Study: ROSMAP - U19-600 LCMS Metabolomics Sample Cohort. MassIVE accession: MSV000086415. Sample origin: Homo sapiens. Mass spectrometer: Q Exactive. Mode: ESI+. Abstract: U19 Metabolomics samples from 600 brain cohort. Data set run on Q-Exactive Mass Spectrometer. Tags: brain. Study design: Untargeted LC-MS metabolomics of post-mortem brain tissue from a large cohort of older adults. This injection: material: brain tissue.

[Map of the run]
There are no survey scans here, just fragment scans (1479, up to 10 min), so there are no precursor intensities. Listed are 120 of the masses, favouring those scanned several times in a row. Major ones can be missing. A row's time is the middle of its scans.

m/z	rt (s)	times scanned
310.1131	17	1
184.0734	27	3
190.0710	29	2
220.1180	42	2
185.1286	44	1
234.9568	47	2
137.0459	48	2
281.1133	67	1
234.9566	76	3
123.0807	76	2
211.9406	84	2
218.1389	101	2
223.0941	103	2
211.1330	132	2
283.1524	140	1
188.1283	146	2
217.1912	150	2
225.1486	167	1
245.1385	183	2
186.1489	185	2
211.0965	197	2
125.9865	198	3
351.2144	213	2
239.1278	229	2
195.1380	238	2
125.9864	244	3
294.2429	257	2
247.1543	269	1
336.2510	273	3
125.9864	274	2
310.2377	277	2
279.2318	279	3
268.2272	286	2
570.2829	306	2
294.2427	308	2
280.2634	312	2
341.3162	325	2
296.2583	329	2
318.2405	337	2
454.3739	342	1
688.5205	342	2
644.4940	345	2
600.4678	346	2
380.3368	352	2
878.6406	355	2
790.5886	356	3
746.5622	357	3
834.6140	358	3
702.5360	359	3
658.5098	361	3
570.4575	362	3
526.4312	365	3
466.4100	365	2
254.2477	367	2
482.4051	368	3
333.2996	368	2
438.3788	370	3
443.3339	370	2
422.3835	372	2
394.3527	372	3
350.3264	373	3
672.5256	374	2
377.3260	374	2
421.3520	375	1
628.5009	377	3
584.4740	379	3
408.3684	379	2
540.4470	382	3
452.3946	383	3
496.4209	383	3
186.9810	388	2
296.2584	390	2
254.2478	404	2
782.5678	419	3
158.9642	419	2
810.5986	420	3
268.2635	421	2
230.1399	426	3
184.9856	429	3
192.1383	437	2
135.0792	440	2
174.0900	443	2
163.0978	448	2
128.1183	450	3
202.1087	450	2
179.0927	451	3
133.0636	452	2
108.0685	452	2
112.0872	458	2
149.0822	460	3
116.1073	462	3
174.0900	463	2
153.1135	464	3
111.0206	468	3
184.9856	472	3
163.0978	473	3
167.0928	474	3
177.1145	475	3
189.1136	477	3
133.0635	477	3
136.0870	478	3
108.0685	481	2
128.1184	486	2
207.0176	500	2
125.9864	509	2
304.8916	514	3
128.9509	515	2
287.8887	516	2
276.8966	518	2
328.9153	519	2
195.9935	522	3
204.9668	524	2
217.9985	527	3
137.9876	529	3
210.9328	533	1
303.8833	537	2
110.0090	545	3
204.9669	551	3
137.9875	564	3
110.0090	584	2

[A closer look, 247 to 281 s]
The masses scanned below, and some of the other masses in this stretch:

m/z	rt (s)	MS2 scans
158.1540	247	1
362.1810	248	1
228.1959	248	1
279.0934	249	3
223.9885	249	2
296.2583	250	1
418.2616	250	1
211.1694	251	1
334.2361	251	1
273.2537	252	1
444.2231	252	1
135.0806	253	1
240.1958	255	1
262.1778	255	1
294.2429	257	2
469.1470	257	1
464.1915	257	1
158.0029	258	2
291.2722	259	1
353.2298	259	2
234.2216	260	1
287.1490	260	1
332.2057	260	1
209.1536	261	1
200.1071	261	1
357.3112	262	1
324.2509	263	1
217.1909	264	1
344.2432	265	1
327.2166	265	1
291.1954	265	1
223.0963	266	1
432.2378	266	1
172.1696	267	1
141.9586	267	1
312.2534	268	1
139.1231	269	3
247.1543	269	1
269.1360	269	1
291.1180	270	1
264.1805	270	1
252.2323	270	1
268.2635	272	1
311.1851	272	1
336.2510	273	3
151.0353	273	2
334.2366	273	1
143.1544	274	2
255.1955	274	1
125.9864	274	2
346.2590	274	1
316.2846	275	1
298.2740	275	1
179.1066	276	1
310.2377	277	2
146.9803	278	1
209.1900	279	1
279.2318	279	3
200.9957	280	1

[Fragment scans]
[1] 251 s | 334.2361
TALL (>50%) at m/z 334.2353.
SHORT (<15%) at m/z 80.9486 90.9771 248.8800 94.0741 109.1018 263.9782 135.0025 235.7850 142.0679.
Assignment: Tentative composition C18H33NNaO3+. This scan alone may not settle the call.

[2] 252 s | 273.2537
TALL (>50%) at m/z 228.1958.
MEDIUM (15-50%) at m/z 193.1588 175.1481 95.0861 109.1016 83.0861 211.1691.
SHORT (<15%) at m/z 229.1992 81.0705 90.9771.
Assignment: Losses from the precursor: C2H7N to 228.1958. Low-mass fragments fit 83.0861 C6H11+. Ranked ion formulas (unconfirmed): C15H33N2O2+ 0.36. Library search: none.

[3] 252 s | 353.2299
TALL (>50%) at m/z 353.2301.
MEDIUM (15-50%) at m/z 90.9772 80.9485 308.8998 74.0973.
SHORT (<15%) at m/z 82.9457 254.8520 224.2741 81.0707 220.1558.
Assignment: Composition C18H34NaO5+; not identified further. This ion alone may not settle the call. Much of the strong signal is not assigned to this ion.

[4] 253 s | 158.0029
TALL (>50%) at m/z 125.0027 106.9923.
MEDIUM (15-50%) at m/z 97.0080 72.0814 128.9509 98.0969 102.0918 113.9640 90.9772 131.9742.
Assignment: Formula: undetermined. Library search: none.

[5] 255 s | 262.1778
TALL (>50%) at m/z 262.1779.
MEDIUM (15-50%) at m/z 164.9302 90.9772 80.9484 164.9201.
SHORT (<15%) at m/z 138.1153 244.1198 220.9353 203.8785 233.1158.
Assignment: Composition C14H25NNaO2+; not identified further. This ion alone may not settle the call. Much of the strong signal is not assigned to this ion.

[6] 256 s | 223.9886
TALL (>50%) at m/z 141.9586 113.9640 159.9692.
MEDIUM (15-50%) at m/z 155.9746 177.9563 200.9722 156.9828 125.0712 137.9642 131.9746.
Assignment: Reads as inorganic or metal-containing ion. Estimated probability 0.80.

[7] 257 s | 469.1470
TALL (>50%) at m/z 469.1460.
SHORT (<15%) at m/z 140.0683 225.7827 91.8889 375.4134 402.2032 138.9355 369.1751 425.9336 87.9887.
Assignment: Composition C23H26NaO9+; not identified further. This ion alone may not settle the call.

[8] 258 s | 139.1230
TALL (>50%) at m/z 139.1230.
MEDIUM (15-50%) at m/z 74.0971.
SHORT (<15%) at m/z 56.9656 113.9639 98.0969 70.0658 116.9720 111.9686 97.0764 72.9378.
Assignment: Tentative composition C8H15N2+. This spectrum alone may not be enough to confirm it. Estimated probability 0.73.
Assigned peaks:
70.0658 C4H8N+ loss of C4H7N
74.0971 C4H12N+ loss of C4H3N
97.0764 C5H9N2+ loss of C3H6
98.0969 C6H12N+ loss of C2H3N
139.1230 C8H15N2+ (precursor)

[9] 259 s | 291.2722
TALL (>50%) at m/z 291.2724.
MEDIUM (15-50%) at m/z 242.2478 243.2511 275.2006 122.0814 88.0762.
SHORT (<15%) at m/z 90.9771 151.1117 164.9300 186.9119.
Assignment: Tentative composition C16H36NO3+. What was isolated is the M+1 isotope of that ion.

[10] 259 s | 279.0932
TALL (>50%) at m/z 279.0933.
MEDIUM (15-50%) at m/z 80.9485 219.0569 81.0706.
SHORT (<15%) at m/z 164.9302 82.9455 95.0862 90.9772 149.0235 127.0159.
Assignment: Tentative composition C18H16OP+.

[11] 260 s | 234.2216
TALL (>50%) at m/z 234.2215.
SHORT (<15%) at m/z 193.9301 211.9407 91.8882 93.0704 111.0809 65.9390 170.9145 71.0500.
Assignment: Tentative composition C16H28N+. This scan alone may not settle the call.

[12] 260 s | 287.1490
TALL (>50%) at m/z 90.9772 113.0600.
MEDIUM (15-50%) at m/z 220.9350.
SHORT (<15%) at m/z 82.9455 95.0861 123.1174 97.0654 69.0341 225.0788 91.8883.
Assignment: Tentative composition C14H23O6+. Much of the strong signal is not assigned to this ion.

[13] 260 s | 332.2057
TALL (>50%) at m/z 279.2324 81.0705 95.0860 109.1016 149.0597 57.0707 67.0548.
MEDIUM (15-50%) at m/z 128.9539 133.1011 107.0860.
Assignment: Low-mass fragments fit 133.1011 C10H13+, 109.1016 C8H13+, 107.0860 C8H11+, 95.0860 C7H11+, 81.0705 C6H9+, 67.0548 C5H7+. Formula: undetermined. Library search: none.

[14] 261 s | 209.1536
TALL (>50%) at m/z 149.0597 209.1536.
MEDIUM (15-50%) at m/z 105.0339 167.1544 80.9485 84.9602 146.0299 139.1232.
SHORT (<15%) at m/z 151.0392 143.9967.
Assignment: Tentative composition C13H21O2+. This scan alone may not settle the call. Much of the strong signal is not assigned to this ion.

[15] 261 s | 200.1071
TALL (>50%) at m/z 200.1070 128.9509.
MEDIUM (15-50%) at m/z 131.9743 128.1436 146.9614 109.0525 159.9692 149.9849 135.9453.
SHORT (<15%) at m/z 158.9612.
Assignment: Tentative composition C13H14NO+. This spectrum alone may not be enough to confirm it. Much of the strong signal is not assigned to this ion.

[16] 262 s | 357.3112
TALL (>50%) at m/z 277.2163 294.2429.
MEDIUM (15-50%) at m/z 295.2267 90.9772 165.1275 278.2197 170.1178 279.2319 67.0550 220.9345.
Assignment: Tentative composition C20H41N2O3+. This ion alone may not settle the call. Estimated probability 0.64.
Assigned peaks:
67.0550 C5H7+
165.1275 C11H17O+
170.1178 C9H16NO2+ loss of C11H25NO
279.2319 C18H31O2+
294.2429 C18H32NO2+

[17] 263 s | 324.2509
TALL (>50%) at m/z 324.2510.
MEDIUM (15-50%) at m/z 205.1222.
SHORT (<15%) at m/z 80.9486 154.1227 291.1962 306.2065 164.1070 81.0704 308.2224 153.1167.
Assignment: Composition C17H35NNaO3+; not identified further. This ion alone may not settle the call.

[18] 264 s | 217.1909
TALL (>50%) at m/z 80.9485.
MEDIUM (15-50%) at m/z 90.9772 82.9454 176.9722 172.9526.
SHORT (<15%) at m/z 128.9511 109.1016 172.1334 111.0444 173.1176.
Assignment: Tentative composition C11H25N2O2+. This ion alone may not settle the call. Much of the strong signal is not assigned to this ion.

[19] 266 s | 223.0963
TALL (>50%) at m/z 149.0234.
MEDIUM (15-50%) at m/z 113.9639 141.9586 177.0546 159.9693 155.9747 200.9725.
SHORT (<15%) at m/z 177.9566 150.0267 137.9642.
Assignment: Best structure, with high confidence: Diethyl phthalate, CCOC(=O)c1ccccc1C(=O)OCC (C12H14O4, [M+H]+). Much of the strong signal is not assigned to this ion.

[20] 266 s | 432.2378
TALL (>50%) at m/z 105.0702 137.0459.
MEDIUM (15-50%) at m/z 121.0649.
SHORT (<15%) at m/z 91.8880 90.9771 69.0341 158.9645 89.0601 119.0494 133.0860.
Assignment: C24H34NO6+; most likely C24H30O6 as [M+NH4]+. No structure assigned. This scan alone may not settle the call. Estimated probability 0.92.
Assigned peaks:
69.0341 C4H5O+
105.0702 C8H9+
119.0494 C8H7O+
121.0649 C8H9O+

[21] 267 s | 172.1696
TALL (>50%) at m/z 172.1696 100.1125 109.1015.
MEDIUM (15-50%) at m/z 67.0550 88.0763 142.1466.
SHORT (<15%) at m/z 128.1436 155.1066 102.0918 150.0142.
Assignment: C10H22NO+; most likely C10H21NO as [M+H]+. No structure assigned. Estimated probability 0.81.
Assigned peaks:
67.0550 C5H7+
88.0763 C4H10NO+ loss of C6H12
100.1125 C6H14N+ loss of C4H8O
102.0918 C5H12NO+ loss of C5H10
109.1015 C8H13+
128.1436 C8H18N+ loss of C2H4O
172.1696 C10H22NO+ (precursor)

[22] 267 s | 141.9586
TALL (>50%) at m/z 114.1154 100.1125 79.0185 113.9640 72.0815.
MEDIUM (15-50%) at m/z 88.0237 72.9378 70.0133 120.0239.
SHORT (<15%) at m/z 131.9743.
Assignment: Likely iron adduct ion: FeC3H4NO2+. This scan alone may not settle the call. Estimated probability 0.95.

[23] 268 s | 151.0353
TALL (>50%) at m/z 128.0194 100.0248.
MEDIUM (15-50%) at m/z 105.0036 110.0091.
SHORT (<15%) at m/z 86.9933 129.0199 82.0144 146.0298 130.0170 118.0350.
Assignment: Likely magnesium adduct ion: MgC5H7N2O2+. Estimated probability 0.79.

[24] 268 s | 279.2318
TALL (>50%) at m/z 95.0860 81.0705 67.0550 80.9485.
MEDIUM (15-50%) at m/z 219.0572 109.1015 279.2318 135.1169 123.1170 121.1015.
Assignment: A weak lead: FA 18:2;O, C18H32O3, [M+H-H2O]+. Estimated probability 0.53.
Assigned peaks:
67.0550 C5H7+
81.0705 C6H9+ loss of C12H22O2
95.0860 C7H11+ loss of C11H20O2
109.1015 C8H13+ loss of C10H18O2
121.1015 C9H13+ loss of C9H18O2
123.1170 C9H15+ loss of C9H16O2
135.1169 C10H15+ loss of C8H16O2
279.2318 C18H31O2+ (precursor)

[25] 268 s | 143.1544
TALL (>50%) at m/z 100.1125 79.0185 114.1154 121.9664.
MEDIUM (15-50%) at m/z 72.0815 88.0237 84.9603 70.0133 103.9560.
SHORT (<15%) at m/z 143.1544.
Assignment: C8H19N2+; most likely C8H18N2 as [M+H]+. No structure assigned. Much of the strong signal is not assigned to this ion.

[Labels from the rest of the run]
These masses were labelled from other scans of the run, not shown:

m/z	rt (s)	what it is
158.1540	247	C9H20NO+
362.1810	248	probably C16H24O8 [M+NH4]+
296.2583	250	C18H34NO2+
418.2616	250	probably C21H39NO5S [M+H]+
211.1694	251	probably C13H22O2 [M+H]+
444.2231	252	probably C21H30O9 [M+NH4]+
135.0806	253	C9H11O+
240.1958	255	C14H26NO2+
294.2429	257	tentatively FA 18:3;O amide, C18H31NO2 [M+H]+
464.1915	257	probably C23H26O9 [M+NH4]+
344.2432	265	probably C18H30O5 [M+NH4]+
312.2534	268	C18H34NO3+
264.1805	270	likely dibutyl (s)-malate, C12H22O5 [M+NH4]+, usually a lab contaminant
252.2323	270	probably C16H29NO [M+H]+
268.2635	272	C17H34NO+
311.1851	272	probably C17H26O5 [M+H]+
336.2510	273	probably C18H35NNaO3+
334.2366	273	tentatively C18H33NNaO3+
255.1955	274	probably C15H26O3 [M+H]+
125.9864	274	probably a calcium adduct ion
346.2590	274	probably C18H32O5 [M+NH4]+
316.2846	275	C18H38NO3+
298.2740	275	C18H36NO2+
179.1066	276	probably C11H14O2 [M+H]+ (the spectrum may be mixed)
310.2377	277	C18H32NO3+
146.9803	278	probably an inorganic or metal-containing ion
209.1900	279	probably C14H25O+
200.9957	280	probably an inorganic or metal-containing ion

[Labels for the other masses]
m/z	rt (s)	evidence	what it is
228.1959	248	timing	probably [M+NH4]+ of the molecule that gives 211.1694 (C13H22O2)
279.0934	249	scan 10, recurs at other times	tentatively C18H16OP+ (perhaps background, or a peak's tail)
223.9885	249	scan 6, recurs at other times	probably an inorganic or metal-containing ion (perhaps background, or a peak's tail)
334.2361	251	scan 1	tentatively C18H33NNaO3+
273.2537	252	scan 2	not assigned
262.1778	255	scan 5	probably C14H25NNaO2+ (the spectrum may be mixed)
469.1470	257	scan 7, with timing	probably [M+Na]+ of the molecule that gives 464.1915 (C23H26O9)
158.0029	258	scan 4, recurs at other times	not assigned (perhaps background, or a peak's tail)
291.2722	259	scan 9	perhaps an isotope peak of C16H36NO3+
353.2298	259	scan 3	probably C18H34NaO5+ (the spectrum may be mixed)
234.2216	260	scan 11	tentatively C16H28N+
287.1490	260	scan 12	tentatively C14H23O6+ (the spectrum may be mixed)
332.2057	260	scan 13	not assigned
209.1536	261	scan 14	tentatively C13H21O2+ (the spectrum may be mixed)
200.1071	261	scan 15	tentatively C13H14NO+ (the spectrum may be mixed)
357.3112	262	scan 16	tentatively C20H41N2O3+
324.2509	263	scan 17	probably C17H35NNaO3+
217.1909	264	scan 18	tentatively C11H25N2O2+ (the spectrum may be mixed)
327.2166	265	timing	probably [M+H]+ of the molecule that gives 344.2432 (C18H30O5)
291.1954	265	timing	probably [M+H-2H2O]+ of the molecule that gives 344.2432 (C18H30O5)
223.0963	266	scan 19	likely Diethyl phthalate, C12H14O4 [M+H]+ (the spectrum may be mixed), usually a lab contaminant
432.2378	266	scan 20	probably C24H30O6 [M+NH4]+
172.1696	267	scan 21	probably C10H21NO [M+H]+
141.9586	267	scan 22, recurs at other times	probably an iron adduct ion (perhaps background, or a peak's tail)
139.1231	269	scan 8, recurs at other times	tentatively C8H15N2+ (perhaps background, or a peak's tail)
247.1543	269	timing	probably [M+H]+ of the molecule that gives 264.1805 (likely dibutyl (s)-malate), usually a lab contaminant
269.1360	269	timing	probably [M+Na]+ of the molecule that gives 264.1805 (likely dibutyl (s)-malate), usually a lab contaminant
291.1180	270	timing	probably [M+2Na-H]+ of the molecule that gives 264.1805 (likely dibutyl (s)-malate), usually a lab contaminant
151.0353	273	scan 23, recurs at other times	probably a magnesium adduct ion (perhaps background, or a peak's tail)
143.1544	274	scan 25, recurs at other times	probably C8H18N2 [M+H]+ (the spectrum may be mixed) (perhaps background, or a peak's tail)
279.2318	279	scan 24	tentatively FA 18:2;O, C18H32O3 [M+H-H2O]+

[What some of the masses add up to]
- At 251 s, 2 masses probably come from one molecule, C13H22O2: 211.1694 [M+H]+ and 228.1959 [M+NH4]+.
- At 257 s, 2 masses probably come from one molecule, C23H26O9: 464.1915 [M+NH4]+ and 469.1470 [M+Na]+.
- At 265 s, 3 masses probably come from one molecule, C18H30O5: 344.2432 [M+NH4]+, 327.2166 [M+H]+ and 291.1954 [M+H-2H2O]+.
- At 270 s, 4 masses probably come from one molecule, likely dibutyl (s)-malate (C12H22O5), usually a lab contaminant: 264.1805 [M+NH4]+, 247.1543 [M+H]+, 269.1360 [M+Na]+ and 291.1180 [M+2Na-H]+.